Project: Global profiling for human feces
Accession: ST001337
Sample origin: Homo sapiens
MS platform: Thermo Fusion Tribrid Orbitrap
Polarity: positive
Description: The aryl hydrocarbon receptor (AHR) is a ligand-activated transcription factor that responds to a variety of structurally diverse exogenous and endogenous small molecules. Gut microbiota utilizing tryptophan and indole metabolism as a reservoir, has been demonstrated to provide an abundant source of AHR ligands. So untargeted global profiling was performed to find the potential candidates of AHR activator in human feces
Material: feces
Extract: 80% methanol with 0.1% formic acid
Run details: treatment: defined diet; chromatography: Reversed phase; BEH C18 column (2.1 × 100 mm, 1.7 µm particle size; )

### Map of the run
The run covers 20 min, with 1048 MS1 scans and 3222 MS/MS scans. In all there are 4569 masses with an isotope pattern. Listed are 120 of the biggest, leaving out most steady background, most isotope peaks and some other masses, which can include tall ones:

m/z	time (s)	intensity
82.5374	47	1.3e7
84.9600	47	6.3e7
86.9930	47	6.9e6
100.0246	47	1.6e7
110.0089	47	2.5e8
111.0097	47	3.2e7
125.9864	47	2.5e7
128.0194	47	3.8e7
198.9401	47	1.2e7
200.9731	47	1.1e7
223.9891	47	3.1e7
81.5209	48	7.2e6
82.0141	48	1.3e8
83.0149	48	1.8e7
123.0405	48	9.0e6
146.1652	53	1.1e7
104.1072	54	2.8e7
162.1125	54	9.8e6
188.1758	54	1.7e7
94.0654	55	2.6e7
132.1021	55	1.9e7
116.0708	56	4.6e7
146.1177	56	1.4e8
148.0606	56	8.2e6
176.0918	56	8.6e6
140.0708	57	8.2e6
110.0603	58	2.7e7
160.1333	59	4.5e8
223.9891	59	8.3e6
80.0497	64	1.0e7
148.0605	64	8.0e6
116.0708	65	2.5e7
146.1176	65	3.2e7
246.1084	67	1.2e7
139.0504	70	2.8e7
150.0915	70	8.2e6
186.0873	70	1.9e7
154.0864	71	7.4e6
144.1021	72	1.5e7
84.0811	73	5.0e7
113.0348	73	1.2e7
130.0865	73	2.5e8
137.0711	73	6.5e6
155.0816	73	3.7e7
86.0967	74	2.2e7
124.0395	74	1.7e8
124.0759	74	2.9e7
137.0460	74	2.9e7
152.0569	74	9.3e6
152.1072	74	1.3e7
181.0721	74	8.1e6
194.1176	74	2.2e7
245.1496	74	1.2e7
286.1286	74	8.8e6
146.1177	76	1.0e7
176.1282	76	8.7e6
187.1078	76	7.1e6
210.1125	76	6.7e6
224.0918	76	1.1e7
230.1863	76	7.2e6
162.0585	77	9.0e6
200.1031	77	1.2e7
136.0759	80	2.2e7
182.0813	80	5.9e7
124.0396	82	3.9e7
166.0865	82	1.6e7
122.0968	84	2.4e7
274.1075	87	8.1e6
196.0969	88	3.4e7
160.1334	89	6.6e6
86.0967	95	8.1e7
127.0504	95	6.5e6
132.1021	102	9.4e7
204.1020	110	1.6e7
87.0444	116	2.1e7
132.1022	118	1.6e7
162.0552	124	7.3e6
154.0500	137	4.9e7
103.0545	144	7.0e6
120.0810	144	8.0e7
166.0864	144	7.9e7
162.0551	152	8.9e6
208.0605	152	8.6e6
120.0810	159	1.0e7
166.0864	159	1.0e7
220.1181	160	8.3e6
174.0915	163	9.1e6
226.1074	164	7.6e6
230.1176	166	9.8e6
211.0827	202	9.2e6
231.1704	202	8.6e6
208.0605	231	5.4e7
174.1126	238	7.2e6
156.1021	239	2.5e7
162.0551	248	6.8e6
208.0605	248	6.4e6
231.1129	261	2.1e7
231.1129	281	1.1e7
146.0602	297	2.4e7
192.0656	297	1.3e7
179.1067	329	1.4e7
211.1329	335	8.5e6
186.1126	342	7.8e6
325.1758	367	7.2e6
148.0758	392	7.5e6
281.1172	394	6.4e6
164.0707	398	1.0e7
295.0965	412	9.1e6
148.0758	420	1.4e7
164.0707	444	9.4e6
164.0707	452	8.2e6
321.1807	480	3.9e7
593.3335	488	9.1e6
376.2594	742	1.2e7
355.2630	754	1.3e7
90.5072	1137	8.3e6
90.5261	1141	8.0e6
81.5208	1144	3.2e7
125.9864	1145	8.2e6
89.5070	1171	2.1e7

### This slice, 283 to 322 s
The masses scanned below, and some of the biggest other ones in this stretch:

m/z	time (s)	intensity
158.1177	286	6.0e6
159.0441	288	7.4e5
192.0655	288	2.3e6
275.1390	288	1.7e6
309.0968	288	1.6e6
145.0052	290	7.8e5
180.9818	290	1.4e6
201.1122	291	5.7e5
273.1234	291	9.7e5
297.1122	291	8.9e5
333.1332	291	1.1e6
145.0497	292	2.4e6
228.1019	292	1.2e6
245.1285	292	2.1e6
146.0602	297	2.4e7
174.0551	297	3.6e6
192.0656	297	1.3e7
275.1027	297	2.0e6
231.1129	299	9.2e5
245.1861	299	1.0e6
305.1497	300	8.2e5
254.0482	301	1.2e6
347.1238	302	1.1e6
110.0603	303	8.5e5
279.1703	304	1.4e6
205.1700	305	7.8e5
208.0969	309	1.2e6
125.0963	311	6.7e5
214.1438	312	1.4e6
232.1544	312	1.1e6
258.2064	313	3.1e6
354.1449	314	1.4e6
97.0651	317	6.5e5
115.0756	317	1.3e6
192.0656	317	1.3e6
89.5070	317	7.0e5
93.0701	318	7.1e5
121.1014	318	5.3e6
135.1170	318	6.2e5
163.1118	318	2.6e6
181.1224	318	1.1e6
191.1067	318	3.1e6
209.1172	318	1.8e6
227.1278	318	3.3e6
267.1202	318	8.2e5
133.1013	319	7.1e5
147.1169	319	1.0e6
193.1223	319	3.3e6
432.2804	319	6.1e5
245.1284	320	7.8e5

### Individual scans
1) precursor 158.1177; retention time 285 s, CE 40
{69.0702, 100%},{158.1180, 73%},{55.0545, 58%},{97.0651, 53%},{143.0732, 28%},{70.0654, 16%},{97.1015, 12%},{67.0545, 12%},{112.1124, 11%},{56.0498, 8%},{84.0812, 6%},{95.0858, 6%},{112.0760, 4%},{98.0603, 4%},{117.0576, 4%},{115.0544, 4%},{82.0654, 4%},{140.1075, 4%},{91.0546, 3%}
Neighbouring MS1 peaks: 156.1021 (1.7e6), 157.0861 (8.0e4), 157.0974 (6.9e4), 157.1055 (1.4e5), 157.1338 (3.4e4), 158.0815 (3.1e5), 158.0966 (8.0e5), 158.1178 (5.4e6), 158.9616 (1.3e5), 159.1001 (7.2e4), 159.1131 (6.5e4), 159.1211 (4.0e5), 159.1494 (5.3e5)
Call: Likely formula C8H15NO2 ([M+H]+, ion C8H16NO2+).
Peak formulas, by exact mass: 55.0545 = C4H7+; 56.0498 = C3H6N+; 67.0545 = C5H7+; 69.0702 = C5H9+; 70.0654 = C4H8N+; 84.0812 = C5H10N+; 95.0858 = C7H11+; 97.0651 = C6H9O+; 97.1015 = C7H13+; 98.0603 = C5H8NO+; 112.0760 = C6H10NO+; 112.1124 = C7H14N+; 158.1180 = C8H16NO2+ (precursor)

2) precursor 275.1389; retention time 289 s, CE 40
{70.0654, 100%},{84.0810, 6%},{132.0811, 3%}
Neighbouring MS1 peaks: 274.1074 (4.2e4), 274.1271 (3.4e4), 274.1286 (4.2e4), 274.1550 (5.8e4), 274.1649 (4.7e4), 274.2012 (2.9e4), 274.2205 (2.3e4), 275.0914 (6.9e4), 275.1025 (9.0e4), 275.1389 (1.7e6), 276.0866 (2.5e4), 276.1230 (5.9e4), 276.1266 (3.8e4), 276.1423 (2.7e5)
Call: Likely formula C15H18N2O3 ([M+H]+, ion C15H19N2O3+).
Peak formulas, by exact mass: 70.0654 = C4H8N+; 84.0810 = C5H10N+

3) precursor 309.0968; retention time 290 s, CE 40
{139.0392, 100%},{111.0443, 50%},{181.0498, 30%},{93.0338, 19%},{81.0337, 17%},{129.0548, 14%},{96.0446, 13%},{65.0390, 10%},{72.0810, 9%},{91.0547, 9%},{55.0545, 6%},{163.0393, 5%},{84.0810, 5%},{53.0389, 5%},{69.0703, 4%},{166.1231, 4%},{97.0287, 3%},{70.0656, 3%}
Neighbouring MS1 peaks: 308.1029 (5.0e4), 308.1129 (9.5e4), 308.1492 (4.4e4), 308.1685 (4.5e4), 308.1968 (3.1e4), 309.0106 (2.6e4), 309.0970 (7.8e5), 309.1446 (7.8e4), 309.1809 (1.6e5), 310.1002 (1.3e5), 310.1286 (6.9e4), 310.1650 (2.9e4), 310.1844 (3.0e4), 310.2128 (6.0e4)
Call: Tentative composition C15H17O7+.
Peak formulas, by exact mass: 53.0389 = C4H5+; 55.0545 = C4H7+; 65.0390 = C5H5+; 81.0337 = C5H5O+; 91.0547 = C7H7+; 93.0338 = C6H5O+; 111.0443 = C6H7O2+; 129.0548 = C6H9O3+; 139.0392 = C7H7O3+; 163.0393 = C9H7O3+; 181.0498 = C9H9O4+

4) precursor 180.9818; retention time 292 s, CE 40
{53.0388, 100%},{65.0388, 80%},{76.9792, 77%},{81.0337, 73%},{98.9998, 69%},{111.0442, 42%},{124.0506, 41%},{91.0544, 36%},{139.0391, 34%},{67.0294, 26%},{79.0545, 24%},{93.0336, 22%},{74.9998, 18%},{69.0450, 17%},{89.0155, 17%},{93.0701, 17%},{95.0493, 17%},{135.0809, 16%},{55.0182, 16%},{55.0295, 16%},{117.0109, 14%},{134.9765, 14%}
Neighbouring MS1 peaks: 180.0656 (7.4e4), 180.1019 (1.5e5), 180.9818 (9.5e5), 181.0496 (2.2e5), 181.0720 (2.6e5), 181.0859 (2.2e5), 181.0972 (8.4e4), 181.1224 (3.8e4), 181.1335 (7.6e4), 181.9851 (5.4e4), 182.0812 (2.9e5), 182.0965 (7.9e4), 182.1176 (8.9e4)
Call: Tentative composition C6H7Cl2O2+.
Peak formulas, by exact mass: 53.0388 = C4H5+; 55.0182 = C3H3O+; 65.0388 = C5H5+; 74.9998 = C3H4Cl+; 76.9792 = C2H2ClO+; 79.0545 = C6H7+; 81.0337 = C5H5O+; 89.0155 = C4H6Cl+; 93.0336 = C6H5O+; 95.0493 = C6H7O+; 98.9998 = C5H4Cl+; 111.0442 = C6H7O2+; 117.0109 = C5H6ClO+; 134.9765 = C5H5Cl2+

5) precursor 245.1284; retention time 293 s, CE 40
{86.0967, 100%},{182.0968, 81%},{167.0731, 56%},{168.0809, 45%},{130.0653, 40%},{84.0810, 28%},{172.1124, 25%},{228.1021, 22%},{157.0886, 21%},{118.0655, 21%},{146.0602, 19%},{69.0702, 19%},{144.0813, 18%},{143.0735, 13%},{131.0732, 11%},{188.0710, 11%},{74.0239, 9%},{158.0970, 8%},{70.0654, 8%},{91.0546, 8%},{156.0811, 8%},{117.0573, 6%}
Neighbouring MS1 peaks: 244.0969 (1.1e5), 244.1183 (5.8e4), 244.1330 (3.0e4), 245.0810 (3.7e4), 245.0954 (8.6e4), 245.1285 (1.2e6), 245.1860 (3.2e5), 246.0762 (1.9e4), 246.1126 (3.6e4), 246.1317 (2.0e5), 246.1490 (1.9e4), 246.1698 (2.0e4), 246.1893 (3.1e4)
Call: Level 4: C14H17N2O2+.
Peak formulas, by exact mass: 69.0702 = C5H9+; 70.0654 = C4H8N+; 74.0239 = C2H4NO2+; 84.0810 = C5H10N+; 86.0967 = C5H12N+; 91.0546 = C7H7+; 118.0655 = C8H8N+; 130.0653 = C9H8N+; 131.0732 = C9H9N+•; 143.0735 = C10H9N+•; 144.0813 = C10H10N+; 146.0602 = C9H8NO+; 156.0811 = C11H10N+; 157.0886 = C11H11N+•; 158.0970 = C11H12N+; 167.0731 = C12H9N+•; 168.0809 = C12H10N+; 172.1124 = C12H14N+; 182.0968 = C13H12N+; 188.0710 = C11H10NO2+; 228.1021 = C14H14NO2+

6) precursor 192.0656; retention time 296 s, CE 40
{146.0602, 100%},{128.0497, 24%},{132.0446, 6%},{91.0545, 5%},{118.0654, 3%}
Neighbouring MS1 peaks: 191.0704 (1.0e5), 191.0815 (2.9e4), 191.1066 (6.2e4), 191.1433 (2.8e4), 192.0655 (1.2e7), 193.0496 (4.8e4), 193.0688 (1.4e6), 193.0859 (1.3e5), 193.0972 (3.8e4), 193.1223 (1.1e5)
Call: Putatively (2-oxo-2,3-dihydro-1H-indol-3-yl)acetic acid (C10H9NO3, [M+H]+): c12ccccc1C(CC(=O)O)C(=O)N2 The spectrum does not separate it from 2-oxo-1,2,3,4-tetrahydroquinoline-4-carboxylic acid (O=C1CC(C(=O)O)c2ccccc2N1).
Peak formulas, by exact mass: 91.0545 = C7H7+; 118.0654 = C8H8N+; 128.0497 = C9H6N+; 132.0446 = C8H6NO+; 146.0602 = C9H8NO+

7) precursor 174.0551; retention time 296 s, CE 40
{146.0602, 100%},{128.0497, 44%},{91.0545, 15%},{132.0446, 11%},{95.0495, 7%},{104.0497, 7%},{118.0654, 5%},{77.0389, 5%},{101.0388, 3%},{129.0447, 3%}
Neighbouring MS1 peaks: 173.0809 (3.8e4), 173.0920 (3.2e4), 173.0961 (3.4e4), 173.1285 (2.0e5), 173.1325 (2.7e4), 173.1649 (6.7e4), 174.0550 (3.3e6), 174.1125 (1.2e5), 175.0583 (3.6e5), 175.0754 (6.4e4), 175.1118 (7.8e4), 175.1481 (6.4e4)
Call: Composition C10H8NO2+; not identified further.
Peak formulas, by exact mass: 77.0389 = C6H5+; 91.0545 = C7H7+; 104.0497 = C7H6N+; 118.0654 = C8H8N+; 128.0497 = C9H6N+; 132.0446 = C8H6NO+; 146.0602 = C9H8NO+

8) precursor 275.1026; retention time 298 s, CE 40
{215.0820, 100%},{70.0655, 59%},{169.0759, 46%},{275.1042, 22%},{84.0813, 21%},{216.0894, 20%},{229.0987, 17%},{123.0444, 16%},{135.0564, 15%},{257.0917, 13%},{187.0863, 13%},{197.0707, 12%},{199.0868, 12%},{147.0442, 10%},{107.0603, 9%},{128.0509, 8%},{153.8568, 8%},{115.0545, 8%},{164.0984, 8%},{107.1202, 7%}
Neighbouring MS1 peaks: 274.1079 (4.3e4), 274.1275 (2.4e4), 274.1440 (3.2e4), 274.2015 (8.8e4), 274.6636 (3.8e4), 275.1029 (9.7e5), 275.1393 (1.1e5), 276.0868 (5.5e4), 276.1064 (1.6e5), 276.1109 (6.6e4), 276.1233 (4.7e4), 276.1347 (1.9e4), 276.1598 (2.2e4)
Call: Tentative composition C14H15N2O4+.
Peak formulas, by exact mass: 70.0655 = C4H8N+; 84.0813 = C5H10N+; 107.0603 = C6H7N2+; 115.0545 = C9H7+; 123.0444 = C7H7O2+; 135.0564 = C7H7N2O+; 147.0442 = C9H7O2+; 169.0759 = C11H9N2+; 187.0863 = C11H11N2O+; 197.0707 = C12H9N2O+; 199.0868 = C12H11N2O+; 215.0820 = C12H11N2O2+; 216.0894 = C12H12N2O2+•; 229.0987 = C13H13N2O2+; 275.1042 = C14H15N2O4+ (precursor)

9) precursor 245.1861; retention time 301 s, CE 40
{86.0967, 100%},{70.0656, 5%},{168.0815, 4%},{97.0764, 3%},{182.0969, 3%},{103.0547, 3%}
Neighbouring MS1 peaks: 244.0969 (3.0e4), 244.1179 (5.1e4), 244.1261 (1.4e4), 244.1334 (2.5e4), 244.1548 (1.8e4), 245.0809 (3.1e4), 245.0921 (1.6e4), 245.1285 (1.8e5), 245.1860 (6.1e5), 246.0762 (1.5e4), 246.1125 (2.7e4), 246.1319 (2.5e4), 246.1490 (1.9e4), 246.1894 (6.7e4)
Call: [M+H]+ of C12H24N2O3; a weak lead is H-Leu-Ile-OH, CCC(C)C(NC(=O)C(N)CC(C)C)C(=O)O or something close to it. Class: Carboxylic acids and derivatives.
Peak formulas, by exact mass: 70.0656 = C4H8N+; 86.0967 = C5H12N+

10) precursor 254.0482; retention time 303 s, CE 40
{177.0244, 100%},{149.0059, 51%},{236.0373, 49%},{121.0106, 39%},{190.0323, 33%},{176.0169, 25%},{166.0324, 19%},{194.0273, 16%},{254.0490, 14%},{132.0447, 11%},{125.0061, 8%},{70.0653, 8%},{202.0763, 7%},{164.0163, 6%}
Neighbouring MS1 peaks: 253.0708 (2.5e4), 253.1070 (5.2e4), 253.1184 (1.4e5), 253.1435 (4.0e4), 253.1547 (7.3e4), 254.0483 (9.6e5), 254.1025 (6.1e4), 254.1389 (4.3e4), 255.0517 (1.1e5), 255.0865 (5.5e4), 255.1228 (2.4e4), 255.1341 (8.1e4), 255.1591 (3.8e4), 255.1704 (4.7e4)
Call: C11H12NO4S+ fits the precursor's mass; [M+H]+ of C11H11NO4S. Structure not assigned.
Peak formulas, by exact mass: 70.0653 = C4H8N+; 121.0106 = C7H5S+; 125.0061 = C6H5OS+; 132.0447 = C8H6NO+; 149.0059 = C8H5OS+; 164.0163 = C8H6NOS+; 166.0324 = C8H8NOS+; 176.0169 = C9H6NOS+; 177.0244 = C9H7NOS+•; 190.0323 = C10H8NOS+; 194.0273 = C9H8NO2S+; 236.0373 = C11H10NO3S+; 254.0490 = C11H12NO4S+ (precursor)

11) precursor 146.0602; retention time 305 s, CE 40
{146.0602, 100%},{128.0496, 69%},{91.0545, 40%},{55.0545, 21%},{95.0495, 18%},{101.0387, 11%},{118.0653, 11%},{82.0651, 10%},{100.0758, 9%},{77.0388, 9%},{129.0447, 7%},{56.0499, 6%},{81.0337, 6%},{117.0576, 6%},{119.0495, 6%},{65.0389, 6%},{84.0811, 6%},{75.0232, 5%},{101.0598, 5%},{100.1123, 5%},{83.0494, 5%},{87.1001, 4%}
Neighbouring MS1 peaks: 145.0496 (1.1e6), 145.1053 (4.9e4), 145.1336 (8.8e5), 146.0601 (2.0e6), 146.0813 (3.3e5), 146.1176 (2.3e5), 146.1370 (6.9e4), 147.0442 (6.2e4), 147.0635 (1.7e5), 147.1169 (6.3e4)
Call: Elutes with scan 6, whose fragments include this mass, so it may be a piece formed before the scan. Going by this scan only: Composition C9H8NO+; not identified further. May be an in-source fragment.
Peak formulas, by exact mass: 65.0389 = C5H5+; 77.0388 = C6H5+; 81.0337 = C5H5O+; 91.0545 = C7H7+; 101.0387 = C8H5+; 118.0653 = C8H8N+; 119.0495 = C8H7O+; 128.0496 = C9H6N+; 146.0602 = C9H8NO+ (precursor)

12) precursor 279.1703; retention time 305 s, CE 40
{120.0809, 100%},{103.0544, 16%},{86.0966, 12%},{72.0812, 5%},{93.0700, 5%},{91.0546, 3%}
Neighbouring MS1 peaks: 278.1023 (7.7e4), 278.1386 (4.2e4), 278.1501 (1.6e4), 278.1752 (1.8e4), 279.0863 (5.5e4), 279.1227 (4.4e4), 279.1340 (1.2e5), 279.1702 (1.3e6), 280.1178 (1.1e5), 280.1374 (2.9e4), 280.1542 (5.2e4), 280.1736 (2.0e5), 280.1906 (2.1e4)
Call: C15H22N2O3, seen as [M+H]+. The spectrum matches H-Phe-Leu-OH, NC(Cc1ccccc1)C(=O)NC(CC(C)C)C(=O)O (MSI level 2). Could also be Phenylalanylisoleucine (CCC(C)C(NC(=O)C(N)Cc1ccccc1)C(=O)O).
Peak formulas, by exact mass: 86.0966 = C5H12N+; 93.0700 = C7H9+; 103.0544 = C8H7+; 120.0809 = C8H10N+

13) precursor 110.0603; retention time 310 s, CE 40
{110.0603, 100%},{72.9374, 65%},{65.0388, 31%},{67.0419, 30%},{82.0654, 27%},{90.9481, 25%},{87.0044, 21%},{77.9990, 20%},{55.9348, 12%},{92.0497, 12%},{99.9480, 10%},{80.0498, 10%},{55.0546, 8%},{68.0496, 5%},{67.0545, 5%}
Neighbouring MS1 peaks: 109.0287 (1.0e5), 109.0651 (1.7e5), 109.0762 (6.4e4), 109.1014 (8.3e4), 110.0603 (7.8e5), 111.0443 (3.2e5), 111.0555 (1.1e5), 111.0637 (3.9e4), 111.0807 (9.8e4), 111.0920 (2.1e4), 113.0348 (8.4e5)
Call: Tentative composition C6H8NO+.

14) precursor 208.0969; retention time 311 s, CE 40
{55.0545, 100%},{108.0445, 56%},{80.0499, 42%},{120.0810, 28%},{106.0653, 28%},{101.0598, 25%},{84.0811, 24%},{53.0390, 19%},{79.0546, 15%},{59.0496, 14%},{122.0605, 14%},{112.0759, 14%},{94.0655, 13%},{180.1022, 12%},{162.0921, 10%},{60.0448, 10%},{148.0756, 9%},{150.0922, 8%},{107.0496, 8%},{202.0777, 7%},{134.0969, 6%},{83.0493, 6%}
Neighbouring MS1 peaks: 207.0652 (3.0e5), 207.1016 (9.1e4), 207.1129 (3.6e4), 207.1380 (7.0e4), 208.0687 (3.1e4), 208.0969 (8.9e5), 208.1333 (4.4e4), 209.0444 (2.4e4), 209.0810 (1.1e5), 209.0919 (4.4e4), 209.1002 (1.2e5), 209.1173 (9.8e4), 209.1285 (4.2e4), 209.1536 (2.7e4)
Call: Composition C11H14NO3+; not identified further.
Candidates, with the chance of each: 5-[2-formyl-5-(hydroxymethyl)pyrrol-1-yl]pentanoic acid, O=Cc1ccc(CO)n1CCCCC(=O)O as [M+H-H2O]+ (in silico): 0.06; CC(C)C1C(=O)OCc2ccc(C=O)n21 as [M+H]+: 0.06; CC(CC(=O)O)Cn1c(C=O)ccc1CO as [M+H-H2O]+ (in silico): 0.03; none of these: 0.85
Peak formulas, by exact mass: 53.0390 = C4H5+; 55.0545 = C4H7+; 59.0496 = C3H7O+; 60.0448 = C2H6NO+; 79.0546 = C6H7+; 80.0499 = C5H6N+; 83.0493 = C5H7O+; 84.0811 = C5H10N+; 94.0655 = C6H8N+; 101.0598 = C5H9O2+; 106.0653 = C7H8N+; 107.0496 = C7H7O+; 108.0445 = C6H6NO+; 112.0759 = C6H10NO+; 120.0810 = C8H10N+; 122.0605 = C7H8NO+; 134.0969 = C9H12N+; 148.0756 = C9H10NO+; 150.0922 = C9H12NO+; 162.0921 = C10H12NO+; 180.1022 = C10H14NO2+

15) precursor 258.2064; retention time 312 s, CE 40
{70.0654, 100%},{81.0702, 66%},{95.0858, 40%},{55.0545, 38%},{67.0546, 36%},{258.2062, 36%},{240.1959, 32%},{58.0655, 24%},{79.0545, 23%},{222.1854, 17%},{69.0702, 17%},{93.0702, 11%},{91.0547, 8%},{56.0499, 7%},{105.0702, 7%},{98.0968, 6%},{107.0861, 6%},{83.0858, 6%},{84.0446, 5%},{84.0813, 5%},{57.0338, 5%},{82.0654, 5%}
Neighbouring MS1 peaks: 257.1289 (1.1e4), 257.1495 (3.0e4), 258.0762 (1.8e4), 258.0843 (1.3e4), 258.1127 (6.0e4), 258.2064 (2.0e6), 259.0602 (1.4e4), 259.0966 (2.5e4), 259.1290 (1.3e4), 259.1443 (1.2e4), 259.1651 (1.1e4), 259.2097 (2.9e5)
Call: Likely formula C14H27NO3 ([M+H]+, ion C14H28NO3+).
Candidates for C14H27NO3 [M+H]+, with the chance of each: CC1NC(CCCCCCCC(=O)O)CCC1O: 0.46; none of these: 0.54
Peak formulas, by exact mass: 55.0545 = C4H7+; 56.0499 = C3H6N+; 57.0338 = C3H5O+; 58.0655 = C3H8N+; 67.0546 = C5H7+; 69.0702 = C5H9+; 70.0654 = C4H8N+; 79.0545 = C6H7+; 81.0702 = C6H9+; 82.0654 = C5H8N+; 83.0858 = C6H11+; 84.0446 = C4H6NO+; 84.0813 = C5H10N+; 91.0547 = C7H7+; 93.0702 = C7H9+; 95.0858 = C7H11+; 98.0968 = C6H12N+; 105.0702 = C8H9+; 107.0861 = C8H11+; 222.1854 = C14H24NO+; 240.1959 = C14H26NO2+; 258.2062 = C14H28NO3+ (precursor)

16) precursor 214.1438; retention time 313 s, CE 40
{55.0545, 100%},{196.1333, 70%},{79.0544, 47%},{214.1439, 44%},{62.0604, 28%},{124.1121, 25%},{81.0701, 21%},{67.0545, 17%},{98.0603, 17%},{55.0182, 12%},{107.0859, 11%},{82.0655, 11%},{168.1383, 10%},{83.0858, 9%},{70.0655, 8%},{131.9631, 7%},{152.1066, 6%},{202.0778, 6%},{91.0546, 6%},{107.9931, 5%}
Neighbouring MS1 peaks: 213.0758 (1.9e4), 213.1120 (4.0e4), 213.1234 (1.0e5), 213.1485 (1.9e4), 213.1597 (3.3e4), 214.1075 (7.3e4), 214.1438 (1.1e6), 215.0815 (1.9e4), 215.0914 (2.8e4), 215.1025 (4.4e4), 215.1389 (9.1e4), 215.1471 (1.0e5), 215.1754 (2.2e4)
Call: Composition C11H20NO3+; not identified further.
Peak formulas, by exact mass: 55.0182 = C3H3O+; 55.0545 = C4H7+; 62.0604 = C2H8NO+; 67.0545 = C5H7+; 70.0655 = C4H8N+; 79.0544 = C6H7+; 81.0701 = C6H9+; 82.0655 = C5H8N+; 83.0858 = C6H11+; 91.0546 = C7H7+; 98.0603 = C5H8NO+; 107.0859 = C8H11+; 124.1121 = C8H14N+; 152.1066 = C9H14NO+; 168.1383 = C10H18NO+; 196.1333 = C11H18NO2+; 214.1439 = C11H20NO3+ (precursor)

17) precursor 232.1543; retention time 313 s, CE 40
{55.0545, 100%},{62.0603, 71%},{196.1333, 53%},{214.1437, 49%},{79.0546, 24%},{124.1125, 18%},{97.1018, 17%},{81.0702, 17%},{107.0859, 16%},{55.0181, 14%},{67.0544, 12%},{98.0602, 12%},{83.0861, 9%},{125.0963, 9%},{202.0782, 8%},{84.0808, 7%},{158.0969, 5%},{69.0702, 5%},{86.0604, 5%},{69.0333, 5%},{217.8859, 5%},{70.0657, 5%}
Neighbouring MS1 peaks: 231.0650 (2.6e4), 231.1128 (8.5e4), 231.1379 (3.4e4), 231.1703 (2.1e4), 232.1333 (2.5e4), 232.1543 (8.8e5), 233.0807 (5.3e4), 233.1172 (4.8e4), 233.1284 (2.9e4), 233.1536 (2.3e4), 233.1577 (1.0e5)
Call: Composition C11H22NO4+; not identified further.
Peak formulas, by exact mass: 55.0181 = C3H3O+; 55.0545 = C4H7+; 62.0603 = C2H8NO+; 67.0544 = C5H7+; 69.0333 = C4H5O+; 69.0702 = C5H9+; 70.0657 = C4H8N+; 79.0546 = C6H7+; 81.0702 = C6H9+; 83.0861 = C6H11+; 84.0808 = C5H10N+; 86.0604 = C4H8NO+; 97.1018 = C7H13+; 98.0602 = C5H8NO+; 107.0859 = C8H11+; 124.1125 = C8H14N+; 125.0963 = C8H13O+; 196.1333 = C11H18NO2+; 214.1437 = C11H20NO3+

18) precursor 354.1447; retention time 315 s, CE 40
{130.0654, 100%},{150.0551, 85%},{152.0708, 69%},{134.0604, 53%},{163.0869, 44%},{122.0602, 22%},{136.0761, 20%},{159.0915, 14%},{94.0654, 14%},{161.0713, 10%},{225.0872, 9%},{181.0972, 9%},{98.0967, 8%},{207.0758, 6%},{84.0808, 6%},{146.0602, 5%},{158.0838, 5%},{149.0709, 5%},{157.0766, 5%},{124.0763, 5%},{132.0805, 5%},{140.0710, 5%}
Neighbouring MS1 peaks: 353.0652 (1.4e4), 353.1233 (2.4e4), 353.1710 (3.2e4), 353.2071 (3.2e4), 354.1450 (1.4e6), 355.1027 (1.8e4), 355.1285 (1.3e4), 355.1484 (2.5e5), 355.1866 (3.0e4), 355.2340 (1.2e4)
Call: Likely formula C19H19N3O4 ([M+H]+, ion C19H20N3O4+).
Candidates for C19H19N3O4 [M+H]+, with the chance of each: Cc1ncc(CO)c(C2NC(C(=O)O)Cc3c2[nH]c2ccccc32)c1O: 0.46; Cc1ncc(CO)c(C=NC(Cc2c[nH]c3ccccc23)C(=O)O)c1O: 0.09; O=C(O)C1=CC(=CC=NC(Cc2c[nH]c3ccccc23)C(=O)O)CCN1: 0.03; none of these: 0.42
Peak formulas, by exact mass: 84.0808 = C5H10N+; 94.0654 = C6H8N+; 98.0967 = C6H12N+; 122.0602 = C7H8NO+; 124.0763 = C7H10NO+; 130.0654 = C9H8N+; 132.0805 = C9H10N+; 134.0604 = C8H8NO+; 136.0761 = C8H10NO+; 140.0710 = C7H10NO2+; 146.0602 = C9H8NO+; 149.0709 = C8H9N2O+; 150.0551 = C8H8NO2+; 152.0708 = C8H10NO2+; 157.0766 = C10H9N2+; 159.0915 = C10H11N2+; 161.0713 = C9H9N2O+; 163.0869 = C9H11N2O+; 181.0972 = C9H13N2O2+; 225.0872 = C10H13N2O4+

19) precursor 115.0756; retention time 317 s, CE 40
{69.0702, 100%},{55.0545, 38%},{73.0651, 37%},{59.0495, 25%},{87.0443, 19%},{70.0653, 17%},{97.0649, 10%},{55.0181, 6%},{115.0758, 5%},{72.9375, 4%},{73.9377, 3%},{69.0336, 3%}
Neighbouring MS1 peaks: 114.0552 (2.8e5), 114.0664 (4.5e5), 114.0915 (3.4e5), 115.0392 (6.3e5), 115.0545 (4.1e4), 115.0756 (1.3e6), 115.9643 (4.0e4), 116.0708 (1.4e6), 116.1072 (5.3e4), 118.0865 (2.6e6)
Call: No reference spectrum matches. Formula: undetermined. Mass differences fit C2H4 to 87.0443, C2H2O to 73.0651, CH2O2 to 69.0702, C2H4O2 to 55.0545.

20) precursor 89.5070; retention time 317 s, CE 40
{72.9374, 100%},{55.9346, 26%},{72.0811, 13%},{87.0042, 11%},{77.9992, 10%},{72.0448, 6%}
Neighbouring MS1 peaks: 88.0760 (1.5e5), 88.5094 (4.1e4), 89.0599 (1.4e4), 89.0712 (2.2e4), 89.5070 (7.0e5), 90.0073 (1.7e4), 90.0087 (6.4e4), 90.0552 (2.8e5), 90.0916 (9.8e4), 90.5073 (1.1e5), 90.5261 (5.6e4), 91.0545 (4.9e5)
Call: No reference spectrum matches. Formula: undetermined.

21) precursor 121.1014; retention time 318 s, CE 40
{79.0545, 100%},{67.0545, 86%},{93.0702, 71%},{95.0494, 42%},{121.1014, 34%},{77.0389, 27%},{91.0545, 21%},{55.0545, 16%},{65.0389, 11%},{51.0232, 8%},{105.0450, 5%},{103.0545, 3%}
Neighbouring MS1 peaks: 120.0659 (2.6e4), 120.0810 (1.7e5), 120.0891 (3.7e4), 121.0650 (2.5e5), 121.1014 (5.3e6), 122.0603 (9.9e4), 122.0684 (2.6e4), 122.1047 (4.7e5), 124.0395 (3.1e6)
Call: Composition C9H13+; not identified further.
Peak formulas, by exact mass: 51.0232 = C4H3+; 55.0545 = C4H7+; 65.0389 = C5H5+; 67.0545 = C5H7+; 77.0389 = C6H5+; 79.0545 = C6H7+; 91.0545 = C7H7+; 93.0702 = C7H9+; 121.1014 = C9H13+ (precursor)

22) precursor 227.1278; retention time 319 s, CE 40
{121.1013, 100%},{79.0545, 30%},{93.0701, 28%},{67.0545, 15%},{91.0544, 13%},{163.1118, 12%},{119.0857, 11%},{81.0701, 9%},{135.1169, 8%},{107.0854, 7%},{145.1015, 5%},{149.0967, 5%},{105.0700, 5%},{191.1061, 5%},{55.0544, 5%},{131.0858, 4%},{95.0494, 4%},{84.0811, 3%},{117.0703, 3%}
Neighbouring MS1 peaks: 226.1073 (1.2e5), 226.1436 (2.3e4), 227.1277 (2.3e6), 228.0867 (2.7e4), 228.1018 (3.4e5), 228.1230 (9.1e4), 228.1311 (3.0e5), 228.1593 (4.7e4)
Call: Composition C12H19O4+; not identified further.
Peak formulas, by exact mass: 55.0544 = C4H7+; 67.0545 = C5H7+; 79.0545 = C6H7+; 81.0701 = C6H9+; 91.0544 = C7H7+; 93.0701 = C7H9+; 105.0700 = C8H9+; 107.0854 = C8H11+; 119.0857 = C9H11+; 121.1013 = C9H13+; 131.0858 = C10H11+; 135.1169 = C10H15+; 145.1015 = C11H13+; 149.0967 = C10H13O+; 163.1118 = C11H15O+

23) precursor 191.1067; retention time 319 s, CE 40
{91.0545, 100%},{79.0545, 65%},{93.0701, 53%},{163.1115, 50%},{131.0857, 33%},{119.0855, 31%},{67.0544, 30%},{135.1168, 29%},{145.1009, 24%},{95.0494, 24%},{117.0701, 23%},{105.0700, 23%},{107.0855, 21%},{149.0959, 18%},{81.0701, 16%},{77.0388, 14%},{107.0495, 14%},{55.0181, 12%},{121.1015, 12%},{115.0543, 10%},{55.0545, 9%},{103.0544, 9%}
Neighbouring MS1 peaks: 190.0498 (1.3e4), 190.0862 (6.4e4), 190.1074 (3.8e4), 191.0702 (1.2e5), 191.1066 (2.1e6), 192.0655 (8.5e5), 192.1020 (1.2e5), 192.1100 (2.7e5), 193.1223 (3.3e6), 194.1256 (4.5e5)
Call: Composition C12H15O2+; not identified further.
Peak formulas, by exact mass: 55.0181 = C3H3O+; 55.0545 = C4H7+; 67.0544 = C5H7+; 77.0388 = C6H5+; 79.0545 = C6H7+; 81.0701 = C6H9+; 91.0545 = C7H7+; 93.0701 = C7H9+; 95.0494 = C6H7O+; 103.0544 = C8H7+; 105.0700 = C8H9+; 107.0495 = C7H7O+; 107.0855 = C8H11+; 115.0543 = C9H7+; 117.0701 = C9H9+; 119.0855 = C9H11+; 121.1015 = C9H13+; 131.0857 = C10H11+; 135.1168 = C10H15+; 145.1009 = C11H13+; 149.0959 = C10H13O+; 163.1115 = C11H15O+

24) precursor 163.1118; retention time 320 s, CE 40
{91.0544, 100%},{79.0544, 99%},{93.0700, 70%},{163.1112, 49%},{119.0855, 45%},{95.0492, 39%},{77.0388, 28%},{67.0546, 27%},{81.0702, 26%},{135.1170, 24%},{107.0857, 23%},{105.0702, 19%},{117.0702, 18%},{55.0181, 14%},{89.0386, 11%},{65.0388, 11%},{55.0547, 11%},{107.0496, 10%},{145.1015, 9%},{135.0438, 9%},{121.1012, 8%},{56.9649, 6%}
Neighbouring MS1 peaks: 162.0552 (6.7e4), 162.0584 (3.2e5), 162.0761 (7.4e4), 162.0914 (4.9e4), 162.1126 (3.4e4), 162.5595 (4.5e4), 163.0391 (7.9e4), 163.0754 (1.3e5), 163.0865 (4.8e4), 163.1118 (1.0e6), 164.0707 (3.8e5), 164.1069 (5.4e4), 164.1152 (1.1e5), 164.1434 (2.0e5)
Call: Elutes with scan 22, which has this ion among its fragments, so it may be a piece broken off in the ion source. From this scan alone: Composition C11H15O+; not identified further.
Peak formulas, by exact mass: 55.0181 = C3H3O+; 55.0547 = C4H7+; 65.0388 = C5H5+; 67.0546 = C5H7+; 77.0388 = C6H5+; 79.0544 = C6H7+; 81.0702 = C6H9+; 89.0386 = C7H5+; 91.0544 = C7H7+; 93.0700 = C7H9+; 95.0492 = C6H7O+; 105.0702 = C8H9+; 107.0496 = C7H7O+; 107.0857 = C8H11+; 117.0702 = C9H9+; 119.0855 = C9H11+; 121.1012 = C9H13+; 135.1170 = C10H15+; 145.1015 = C11H13+; 163.1112 = C11H15O+ (precursor)

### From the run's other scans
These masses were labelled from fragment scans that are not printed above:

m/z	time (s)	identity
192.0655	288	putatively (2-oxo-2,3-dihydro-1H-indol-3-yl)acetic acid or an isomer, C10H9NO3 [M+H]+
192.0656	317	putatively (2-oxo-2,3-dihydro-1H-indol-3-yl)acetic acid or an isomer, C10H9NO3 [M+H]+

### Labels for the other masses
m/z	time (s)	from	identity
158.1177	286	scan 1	probably C8H15NO2 [M+H]+
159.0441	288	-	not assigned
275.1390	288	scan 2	probably C15H18N2O3 [M+H]+
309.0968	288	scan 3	tentatively C15H17O7+
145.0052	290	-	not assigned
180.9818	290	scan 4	tentatively C6H7Cl2O2+
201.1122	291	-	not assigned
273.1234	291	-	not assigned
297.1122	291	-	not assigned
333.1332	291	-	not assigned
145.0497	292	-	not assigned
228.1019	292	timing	probably an in-source fragment of the molecule that gives 245.1285 (C14H17N2O2+)
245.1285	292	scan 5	C14H17N2O2+
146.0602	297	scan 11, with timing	C9H8NO+, probably an in-source fragment of the molecule that gives 192.0656 (putatively (2-oxo-2,3-dihydro-1H-indol-3-yl)acetic acid or an isomer)
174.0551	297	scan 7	C10H8NO2+
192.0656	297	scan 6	putatively (2-oxo-2,3-dihydro-1H-indol-3-yl)acetic acid or an isomer, C10H9NO3 [M+H]+
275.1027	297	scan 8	tentatively C14H15N2O4+
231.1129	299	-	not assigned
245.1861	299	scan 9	tentatively H-Leu-Ile-OH or an isomer, C12H24N2O3 [M+H]+
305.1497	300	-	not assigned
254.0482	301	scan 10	probably C11H11NO4S [M+H]+
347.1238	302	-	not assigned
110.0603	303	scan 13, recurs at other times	tentatively C6H8NO+ (perhaps background, or a peak's tail)
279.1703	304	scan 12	putatively H-Phe-Leu-OH or an isomer, C15H22N2O3 [M+H]+
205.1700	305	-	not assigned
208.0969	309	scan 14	C11H14NO3+
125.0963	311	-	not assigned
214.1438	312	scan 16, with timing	C11H20NO3+, probably an in-source fragment of the molecule that gives 232.1544 (C11H22NO4+)
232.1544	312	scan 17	C11H22NO4+
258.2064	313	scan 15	probably C14H27NO3 [M+H]+
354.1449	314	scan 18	probably C19H19N3O4 [M+H]+
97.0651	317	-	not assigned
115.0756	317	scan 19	not assigned
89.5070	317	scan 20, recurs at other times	not assigned (perhaps background, or a peak's tail)
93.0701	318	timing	probably an in-source fragment of the molecule that gives 121.1014 (C9H13+)
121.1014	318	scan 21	C9H13+
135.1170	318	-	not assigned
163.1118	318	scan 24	C11H15O+
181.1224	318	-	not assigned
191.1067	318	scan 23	C12H15O2+
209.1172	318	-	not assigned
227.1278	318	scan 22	C12H19O4+
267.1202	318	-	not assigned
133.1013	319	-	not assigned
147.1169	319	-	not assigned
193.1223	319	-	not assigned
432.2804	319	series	likely a PEG-type polymer or detergent, one of a series 44.026 Da apart in neutral mass
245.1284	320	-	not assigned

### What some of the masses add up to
- At 297 s, 2 masses probably come from one molecule, putatively (2-oxo-2,3-dihydro-1H-indol-3-yl)acetic acid or an isomer (C10H9NO3): 192.0656 [M+H]+ and 146.0602 fragment.